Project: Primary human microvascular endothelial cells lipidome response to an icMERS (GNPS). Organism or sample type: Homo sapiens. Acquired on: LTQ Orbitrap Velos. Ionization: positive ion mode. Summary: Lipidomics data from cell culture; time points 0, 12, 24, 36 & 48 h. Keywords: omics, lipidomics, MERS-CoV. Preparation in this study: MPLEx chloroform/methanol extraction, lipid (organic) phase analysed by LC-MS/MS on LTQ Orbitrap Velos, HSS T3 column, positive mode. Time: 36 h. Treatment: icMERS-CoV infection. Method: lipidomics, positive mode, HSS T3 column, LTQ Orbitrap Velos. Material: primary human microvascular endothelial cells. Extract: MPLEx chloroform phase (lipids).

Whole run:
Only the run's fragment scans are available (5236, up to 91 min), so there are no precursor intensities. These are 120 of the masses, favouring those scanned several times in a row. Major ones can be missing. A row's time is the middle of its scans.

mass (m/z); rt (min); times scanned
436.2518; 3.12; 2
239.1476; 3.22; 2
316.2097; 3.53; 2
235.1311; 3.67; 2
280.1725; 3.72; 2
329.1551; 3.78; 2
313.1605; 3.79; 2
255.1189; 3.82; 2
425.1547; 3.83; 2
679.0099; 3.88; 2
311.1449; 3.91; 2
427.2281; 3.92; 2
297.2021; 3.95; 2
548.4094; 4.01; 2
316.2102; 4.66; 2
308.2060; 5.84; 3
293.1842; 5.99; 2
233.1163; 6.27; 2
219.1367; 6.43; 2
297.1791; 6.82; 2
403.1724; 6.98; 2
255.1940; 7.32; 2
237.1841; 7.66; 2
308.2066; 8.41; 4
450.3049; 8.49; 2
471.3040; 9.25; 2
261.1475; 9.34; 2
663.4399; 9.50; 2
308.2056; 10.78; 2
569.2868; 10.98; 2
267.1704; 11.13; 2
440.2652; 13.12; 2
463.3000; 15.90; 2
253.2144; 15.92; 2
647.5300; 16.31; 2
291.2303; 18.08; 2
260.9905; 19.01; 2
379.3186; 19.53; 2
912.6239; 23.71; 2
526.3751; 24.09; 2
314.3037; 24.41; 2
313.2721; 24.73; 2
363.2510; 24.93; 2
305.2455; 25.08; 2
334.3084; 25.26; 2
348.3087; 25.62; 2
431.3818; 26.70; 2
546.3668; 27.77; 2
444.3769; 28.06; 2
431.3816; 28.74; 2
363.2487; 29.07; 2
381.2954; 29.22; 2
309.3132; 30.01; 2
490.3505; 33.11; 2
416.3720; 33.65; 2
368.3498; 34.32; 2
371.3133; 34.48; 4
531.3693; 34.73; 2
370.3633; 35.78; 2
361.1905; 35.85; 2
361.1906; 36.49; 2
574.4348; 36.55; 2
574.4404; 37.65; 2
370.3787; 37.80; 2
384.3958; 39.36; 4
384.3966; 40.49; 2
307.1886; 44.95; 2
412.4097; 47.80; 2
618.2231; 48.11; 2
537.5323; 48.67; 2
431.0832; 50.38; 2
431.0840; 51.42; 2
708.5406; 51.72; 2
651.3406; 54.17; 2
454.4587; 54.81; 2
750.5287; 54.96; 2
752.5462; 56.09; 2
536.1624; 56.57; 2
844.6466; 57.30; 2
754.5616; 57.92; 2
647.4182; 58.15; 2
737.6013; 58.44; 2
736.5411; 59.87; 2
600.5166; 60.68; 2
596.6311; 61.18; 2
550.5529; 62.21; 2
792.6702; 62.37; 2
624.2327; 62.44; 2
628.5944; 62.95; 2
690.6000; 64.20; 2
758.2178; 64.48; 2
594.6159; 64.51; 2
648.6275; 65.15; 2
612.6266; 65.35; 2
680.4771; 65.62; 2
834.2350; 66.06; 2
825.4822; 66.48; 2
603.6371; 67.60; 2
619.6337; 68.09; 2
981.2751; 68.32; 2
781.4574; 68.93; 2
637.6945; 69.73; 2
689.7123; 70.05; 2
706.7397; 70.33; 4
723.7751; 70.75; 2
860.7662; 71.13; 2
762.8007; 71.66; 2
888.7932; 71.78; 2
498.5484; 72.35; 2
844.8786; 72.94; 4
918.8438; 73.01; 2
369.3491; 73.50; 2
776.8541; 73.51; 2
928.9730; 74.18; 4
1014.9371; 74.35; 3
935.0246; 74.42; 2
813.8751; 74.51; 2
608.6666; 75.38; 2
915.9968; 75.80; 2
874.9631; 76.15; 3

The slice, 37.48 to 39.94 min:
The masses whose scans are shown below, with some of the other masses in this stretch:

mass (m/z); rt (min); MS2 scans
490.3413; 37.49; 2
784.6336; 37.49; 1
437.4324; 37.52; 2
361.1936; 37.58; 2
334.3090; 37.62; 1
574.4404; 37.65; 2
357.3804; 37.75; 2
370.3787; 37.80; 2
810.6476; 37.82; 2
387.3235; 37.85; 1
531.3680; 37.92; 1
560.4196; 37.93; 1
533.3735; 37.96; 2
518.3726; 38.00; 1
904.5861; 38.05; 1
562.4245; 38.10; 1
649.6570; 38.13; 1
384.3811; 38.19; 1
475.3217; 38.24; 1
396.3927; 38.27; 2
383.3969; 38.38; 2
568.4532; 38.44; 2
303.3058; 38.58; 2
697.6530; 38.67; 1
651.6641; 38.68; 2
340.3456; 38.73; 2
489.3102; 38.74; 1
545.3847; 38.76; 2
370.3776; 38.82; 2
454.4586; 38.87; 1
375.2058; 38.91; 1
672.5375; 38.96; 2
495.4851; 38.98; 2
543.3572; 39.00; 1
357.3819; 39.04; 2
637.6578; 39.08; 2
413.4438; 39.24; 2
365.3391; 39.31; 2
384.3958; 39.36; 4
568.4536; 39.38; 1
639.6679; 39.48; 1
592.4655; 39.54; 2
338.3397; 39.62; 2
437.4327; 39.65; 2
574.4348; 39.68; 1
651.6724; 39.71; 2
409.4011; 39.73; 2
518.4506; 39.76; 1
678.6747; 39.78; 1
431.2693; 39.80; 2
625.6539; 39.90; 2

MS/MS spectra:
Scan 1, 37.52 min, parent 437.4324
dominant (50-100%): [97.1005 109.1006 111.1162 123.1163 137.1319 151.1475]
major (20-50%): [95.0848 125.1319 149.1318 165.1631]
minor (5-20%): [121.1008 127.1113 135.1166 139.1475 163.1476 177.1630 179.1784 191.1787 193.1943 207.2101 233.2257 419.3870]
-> Likely formula C29H56O2 ([M+H]+, ion C29H57O2+). (p = 0.86).
Peak formulas, by exact mass:
- m/z 233.2257 C17H29+
- m/z 207.2101 C15H27+
- m/z 193.1943 C14H25+
- m/z 191.1787 C14H23+
- m/z 179.1784 C13H23+
- m/z 177.1630 C13H21+
- m/z 165.1631 C12H21+
- m/z 163.1476 C12H19+
- m/z 151.1475 C11H19+
- m/z 149.1318 C11H17+
- m/z 139.1475 C10H19+
- m/z 137.1319 C10H17+
- m/z 135.1166 C10H15+
- m/z 127.1113 C8H15O+
- m/z 125.1319 C9H17+
- m/z 123.1163 C9H15+
- m/z 121.1008 C9H13+
- m/z 111.1162 C8H15+
- m/z 109.1006 C8H13+
- m/z 97.1005 C7H13+
- m/z 95.0848 C7H11+

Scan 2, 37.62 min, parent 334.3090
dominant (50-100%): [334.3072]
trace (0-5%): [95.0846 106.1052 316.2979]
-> Ion formula C22H40NO+; adduct and structure open. (p = 0.99).
Peak formulas, by exact mass:
- m/z 334.3072 C22H40NO+ precursor
- m/z 316.2979 C22H38N+ loss of H2O
- m/z 95.0846 C7H11+

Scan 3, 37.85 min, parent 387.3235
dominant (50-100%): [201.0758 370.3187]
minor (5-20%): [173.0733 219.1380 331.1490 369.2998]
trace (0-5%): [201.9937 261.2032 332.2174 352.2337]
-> Ion formula probably C24H44NaO2+. Another ion of the same compound would help confirm this.

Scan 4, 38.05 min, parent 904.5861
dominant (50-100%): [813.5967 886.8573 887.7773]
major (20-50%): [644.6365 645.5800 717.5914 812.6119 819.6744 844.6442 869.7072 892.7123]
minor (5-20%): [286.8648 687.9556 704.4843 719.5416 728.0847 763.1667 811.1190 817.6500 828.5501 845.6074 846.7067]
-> Ion formula probably C47H87NO13P+. Much of the strong signal is not assigned to this ion.

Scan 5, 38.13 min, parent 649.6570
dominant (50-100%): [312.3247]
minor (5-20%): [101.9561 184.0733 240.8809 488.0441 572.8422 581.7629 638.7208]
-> Ion formula probably C42H85N2O2+. (p = 0.78). Class: Fatty Acyls.
Peak formulas, by exact mass:
- m/z 312.3247 C20H42NO+

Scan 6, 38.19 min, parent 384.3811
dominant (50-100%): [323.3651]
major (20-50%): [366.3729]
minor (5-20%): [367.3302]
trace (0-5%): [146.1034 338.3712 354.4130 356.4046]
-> Ion formula C24H50NO2+; adduct and structure open. (p = 0.99).
Peak formulas, by exact mass:
- m/z 366.3729 C24H48NO+ loss of H2O
- m/z 323.3651 C23H47+ loss of CH3NO2

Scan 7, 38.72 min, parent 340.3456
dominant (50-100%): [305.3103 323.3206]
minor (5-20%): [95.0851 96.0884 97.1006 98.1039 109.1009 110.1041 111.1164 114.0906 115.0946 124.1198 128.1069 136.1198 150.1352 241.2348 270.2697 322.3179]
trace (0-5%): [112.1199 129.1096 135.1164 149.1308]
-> Precursor loses NH3 to 323.3206, H2O + NH3 to 305.3103. Low-mass fragments fit 128.1069 C7H14NO+, 111.1164 C8H15+, 109.1009 C8H13+, 97.1006 C7H13+, 95.0851 C7H11+.

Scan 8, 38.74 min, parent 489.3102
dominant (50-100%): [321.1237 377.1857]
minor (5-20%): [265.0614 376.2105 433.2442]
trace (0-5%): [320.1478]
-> Likely formula C29H45O4P ([M+H]+, ion C29H46O4P+). (p = 0.93). Class: Organic phosphoric acids and derivatives.
Peak formulas, by exact mass:
- m/z 377.1857 C21H30O4P+
- m/z 321.1237 C17H22O4P+
- m/z 265.0614 C13H14O4P+

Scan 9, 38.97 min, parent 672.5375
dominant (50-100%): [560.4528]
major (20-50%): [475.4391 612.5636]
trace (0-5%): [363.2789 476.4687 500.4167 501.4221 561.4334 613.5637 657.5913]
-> Ion formula probably C38H74NO8+. This scan alone may not settle the call. (p = 0.69).
Peak formulas, by exact mass:
- m/z 560.4528 C31H62NO7+
- m/z 475.4391 C31H57NO2+•

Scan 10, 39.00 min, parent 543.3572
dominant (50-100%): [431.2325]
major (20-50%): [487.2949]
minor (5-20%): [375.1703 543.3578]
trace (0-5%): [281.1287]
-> Likely formula C33H51O4P ([M+H]+, ion C33H52O4P+). (p = 0.91).
Chance of each structure for C33H51O4P [M+H]+:
- CCC(C)OP1(=O)Oc2c(cc(C(C)(C)C)cc2C(C)(C)C)Cc2cc(C(C)(C)C)cc(C(C)(C)C)c2O1 14%
- not listed 86%
Peak formulas, by exact mass:
- m/z 543.3578 C33H52O4P+ precursor
- m/z 487.2949 C29H44O4P+ loss of C4H8
- m/z 431.2325 C25H36O4P+
- m/z 375.1703 C21H28O4P+

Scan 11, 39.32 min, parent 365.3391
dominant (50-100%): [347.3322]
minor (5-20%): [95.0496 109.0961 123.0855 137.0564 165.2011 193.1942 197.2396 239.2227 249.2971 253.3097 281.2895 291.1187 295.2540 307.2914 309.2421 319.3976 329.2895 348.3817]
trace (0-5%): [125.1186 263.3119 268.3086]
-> Ion formula C24H45O2+; adduct and structure open. This scan alone may not settle the call.

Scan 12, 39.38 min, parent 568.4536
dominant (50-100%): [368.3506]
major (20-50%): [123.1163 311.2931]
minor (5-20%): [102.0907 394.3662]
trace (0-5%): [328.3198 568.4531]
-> Likely formula C33H61NO6 ([M+H]+, ion C33H62NO6+). (p = 0.97).
Chance of each structure for C33H61NO6 [M+H]+:
- CCCCCCCCCCCCCCCCCC(=O)OCCN1C(C)(C)CC(OC(=O)CCC(=O)O)CC1(C)C (in silico) 22%
- not listed 78%
Peak formulas, by exact mass:
- m/z 568.4531 C33H62NO6+ precursor
- m/z 394.3662 C25H48NO2+
- m/z 368.3506 C23H46NO2+
- m/z 311.2931 C20H39O2+
- m/z 123.1163 C9H15+
- m/z 102.0907 C5H12NO+

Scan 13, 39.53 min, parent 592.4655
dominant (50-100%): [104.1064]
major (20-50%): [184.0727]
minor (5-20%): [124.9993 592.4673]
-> [M+H]+ of LPC O-24:1, C32H66NO6P. (p = 0.94).
Peak formulas, by exact mass:
- m/z 592.4673 C32H67NO6P+ precursor
- m/z 184.0727 C5H15NO4P+
- m/z 124.9993 C2H6O4P+
- m/z 104.1064 C5H14NO+

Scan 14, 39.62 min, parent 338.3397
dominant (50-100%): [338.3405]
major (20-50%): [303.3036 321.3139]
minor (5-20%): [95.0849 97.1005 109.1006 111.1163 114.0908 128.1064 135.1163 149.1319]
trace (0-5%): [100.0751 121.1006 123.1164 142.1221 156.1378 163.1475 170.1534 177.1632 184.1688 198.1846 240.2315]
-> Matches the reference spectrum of FA 22:1 amide: C22H43NO, ion [M+H]+. The chain is known only by its carbons and double bonds.
Peak formulas, by exact mass:
- m/z 338.3405 C22H44NO+ precursor
- m/z 321.3139 C22H41O+ loss of NH3
- m/z 303.3036 C22H39+ loss of H2O + NH3
- m/z 240.2315 C15H30NO+ loss of C7H14
- m/z 198.1846 C12H24NO+
- m/z 184.1688 C11H22NO+
- m/z 177.1632 C13H21+
- m/z 170.1534 C10H20NO+
- m/z 163.1475 C12H19+
- m/z 156.1378 C9H18NO+
- m/z 149.1319 C11H17+
- m/z 142.1221 C8H16NO+
- m/z 135.1163 C10H15+
- m/z 128.1064 C7H14NO+
- m/z 123.1164 C9H15+
- m/z 121.1006 C9H13+
- m/z 114.0908 C6H12NO+
- m/z 111.1163 C8H15+
- m/z 109.1006 C8H13+
- m/z 97.1005 C7H13+

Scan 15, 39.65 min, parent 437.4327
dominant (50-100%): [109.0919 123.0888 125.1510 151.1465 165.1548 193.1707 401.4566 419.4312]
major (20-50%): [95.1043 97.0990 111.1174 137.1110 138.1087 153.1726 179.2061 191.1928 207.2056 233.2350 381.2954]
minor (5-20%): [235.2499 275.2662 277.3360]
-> Ion formula probably C29H57O2+. This scan alone may not settle the call. Much of the strong signal is not assigned to this ion.

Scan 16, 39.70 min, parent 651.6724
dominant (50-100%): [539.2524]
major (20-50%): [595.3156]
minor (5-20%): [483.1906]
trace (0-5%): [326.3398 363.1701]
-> Ion formula C42H87N2O2+; adduct and structure open. This scan alone may not settle the call. Much of the strong signal is not assigned to this ion.

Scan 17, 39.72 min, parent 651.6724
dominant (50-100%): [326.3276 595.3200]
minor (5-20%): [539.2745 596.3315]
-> Ion formula C42H87N2O2+; adduct and structure open. This scan alone may not settle the call. (p = 0.94)

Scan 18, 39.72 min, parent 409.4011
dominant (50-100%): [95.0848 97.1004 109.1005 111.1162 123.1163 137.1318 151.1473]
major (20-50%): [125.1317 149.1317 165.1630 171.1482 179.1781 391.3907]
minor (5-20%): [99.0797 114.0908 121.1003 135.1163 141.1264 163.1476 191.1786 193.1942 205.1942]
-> Likely formula C27H52O2 ([M+H]+, ion C27H53O2+). (p = 0.93).
Peak formulas, by exact mass:
- m/z 391.3907 C27H51O+ loss of H2O
- m/z 205.1942 C15H25+
- m/z 193.1942 C14H25+
- m/z 191.1786 C14H23+
- m/z 179.1781 C13H23+
- m/z 165.1630 C12H21+
- m/z 163.1476 C12H19+
- m/z 151.1473 C11H19+
- m/z 149.1317 C11H17+
- m/z 141.1264 C9H17O+
- m/z 137.1318 C10H17+
- m/z 135.1163 C10H15+
- m/z 125.1317 C9H17+
- m/z 123.1163 C9H15+
- m/z 121.1003 C9H13+
- m/z 111.1162 C8H15+
- m/z 109.1005 C8H13+
- m/z 99.0797 C6H11O+
- m/z 97.1004 C7H13+
- m/z 95.0848 C7H11+

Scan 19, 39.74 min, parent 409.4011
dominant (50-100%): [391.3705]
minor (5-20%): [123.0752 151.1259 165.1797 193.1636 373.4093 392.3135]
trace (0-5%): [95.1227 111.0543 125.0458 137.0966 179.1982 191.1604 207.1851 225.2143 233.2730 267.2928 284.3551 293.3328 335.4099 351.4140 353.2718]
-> Ion formula C27H53O2+; adduct and structure open. This scan alone may not settle the call. Much of the strong signal is not assigned to this ion.

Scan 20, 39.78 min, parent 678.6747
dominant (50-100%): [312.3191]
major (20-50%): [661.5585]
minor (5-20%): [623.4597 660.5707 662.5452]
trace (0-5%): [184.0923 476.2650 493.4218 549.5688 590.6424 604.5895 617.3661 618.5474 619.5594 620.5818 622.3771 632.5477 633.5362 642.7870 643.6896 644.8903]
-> Ion formula probably C44H88NO3+. This scan alone may not settle the call. Much of the strong signal is not assigned to this ion.

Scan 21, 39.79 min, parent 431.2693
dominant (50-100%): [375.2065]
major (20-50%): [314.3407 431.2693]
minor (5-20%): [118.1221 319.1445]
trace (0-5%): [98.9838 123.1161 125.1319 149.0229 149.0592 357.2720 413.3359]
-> Precursor loses C4H8 to 375.2065. Low-mass fragments fit 118.1221 C6H16NO+.

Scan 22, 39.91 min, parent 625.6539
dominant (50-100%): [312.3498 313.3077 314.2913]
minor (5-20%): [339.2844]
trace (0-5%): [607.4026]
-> Formula candidates: C40H85N2O2+ 0.11.

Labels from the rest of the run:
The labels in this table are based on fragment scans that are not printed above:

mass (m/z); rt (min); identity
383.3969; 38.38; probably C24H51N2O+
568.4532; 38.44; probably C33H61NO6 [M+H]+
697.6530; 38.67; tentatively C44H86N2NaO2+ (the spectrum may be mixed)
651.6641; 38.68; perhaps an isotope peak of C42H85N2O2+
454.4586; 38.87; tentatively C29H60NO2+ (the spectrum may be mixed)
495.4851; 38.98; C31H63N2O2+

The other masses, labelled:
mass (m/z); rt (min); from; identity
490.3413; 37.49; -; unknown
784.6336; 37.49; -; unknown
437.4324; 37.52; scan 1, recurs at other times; probably C29H56O2 [M+H]+ (perhaps background, or a peak's tail)
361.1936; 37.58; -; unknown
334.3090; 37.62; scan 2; C22H40NO+
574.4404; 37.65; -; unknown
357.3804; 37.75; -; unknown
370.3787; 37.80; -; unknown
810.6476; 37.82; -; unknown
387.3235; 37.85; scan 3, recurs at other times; tentatively C24H44NaO2+ (perhaps background, or a peak's tail)
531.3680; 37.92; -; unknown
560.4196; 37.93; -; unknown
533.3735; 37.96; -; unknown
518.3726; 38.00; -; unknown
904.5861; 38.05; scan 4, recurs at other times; tentatively C47H87NO13P+ (the spectrum may be mixed) (perhaps background, or a peak's tail)
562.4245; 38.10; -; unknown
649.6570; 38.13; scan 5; tentatively C42H85N2O2+
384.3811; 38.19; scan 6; C24H50NO2+
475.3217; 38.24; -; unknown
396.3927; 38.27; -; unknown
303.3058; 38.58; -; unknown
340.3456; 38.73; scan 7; unknown
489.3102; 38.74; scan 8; probably C29H45O4P [M+H]+
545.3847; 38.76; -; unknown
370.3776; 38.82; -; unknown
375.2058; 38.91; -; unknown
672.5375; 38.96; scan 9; tentatively C38H74NO8+
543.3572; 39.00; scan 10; probably C33H51O4P [M+H]+
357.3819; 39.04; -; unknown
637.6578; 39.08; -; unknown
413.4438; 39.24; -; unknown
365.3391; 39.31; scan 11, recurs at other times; probably C24H45O2+ (perhaps background, or a peak's tail)
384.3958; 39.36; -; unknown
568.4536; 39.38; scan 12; probably C33H61NO6 [M+H]+
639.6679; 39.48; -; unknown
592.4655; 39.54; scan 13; LPC O-24:1, C32H66NO6P [M+H]+
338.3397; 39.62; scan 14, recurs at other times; putatively FA 22:1 amide, C22H43NO [M+H]+, usually a lab contaminant (perhaps background, or a peak's tail)
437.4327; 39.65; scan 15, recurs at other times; tentatively C29H57O2+ (the spectrum may be mixed) (perhaps background, or a peak's tail)
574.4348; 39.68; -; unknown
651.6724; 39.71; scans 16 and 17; probably C42H87N2O2+ (the spectrum may be mixed)
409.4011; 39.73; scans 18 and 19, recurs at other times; probably C27H52O2 [M+H]+ (perhaps background, or a peak's tail)
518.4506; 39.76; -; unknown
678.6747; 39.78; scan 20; tentatively C44H88NO3+ (the spectrum may be mixed)
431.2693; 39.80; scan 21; unknown
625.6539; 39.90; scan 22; unknown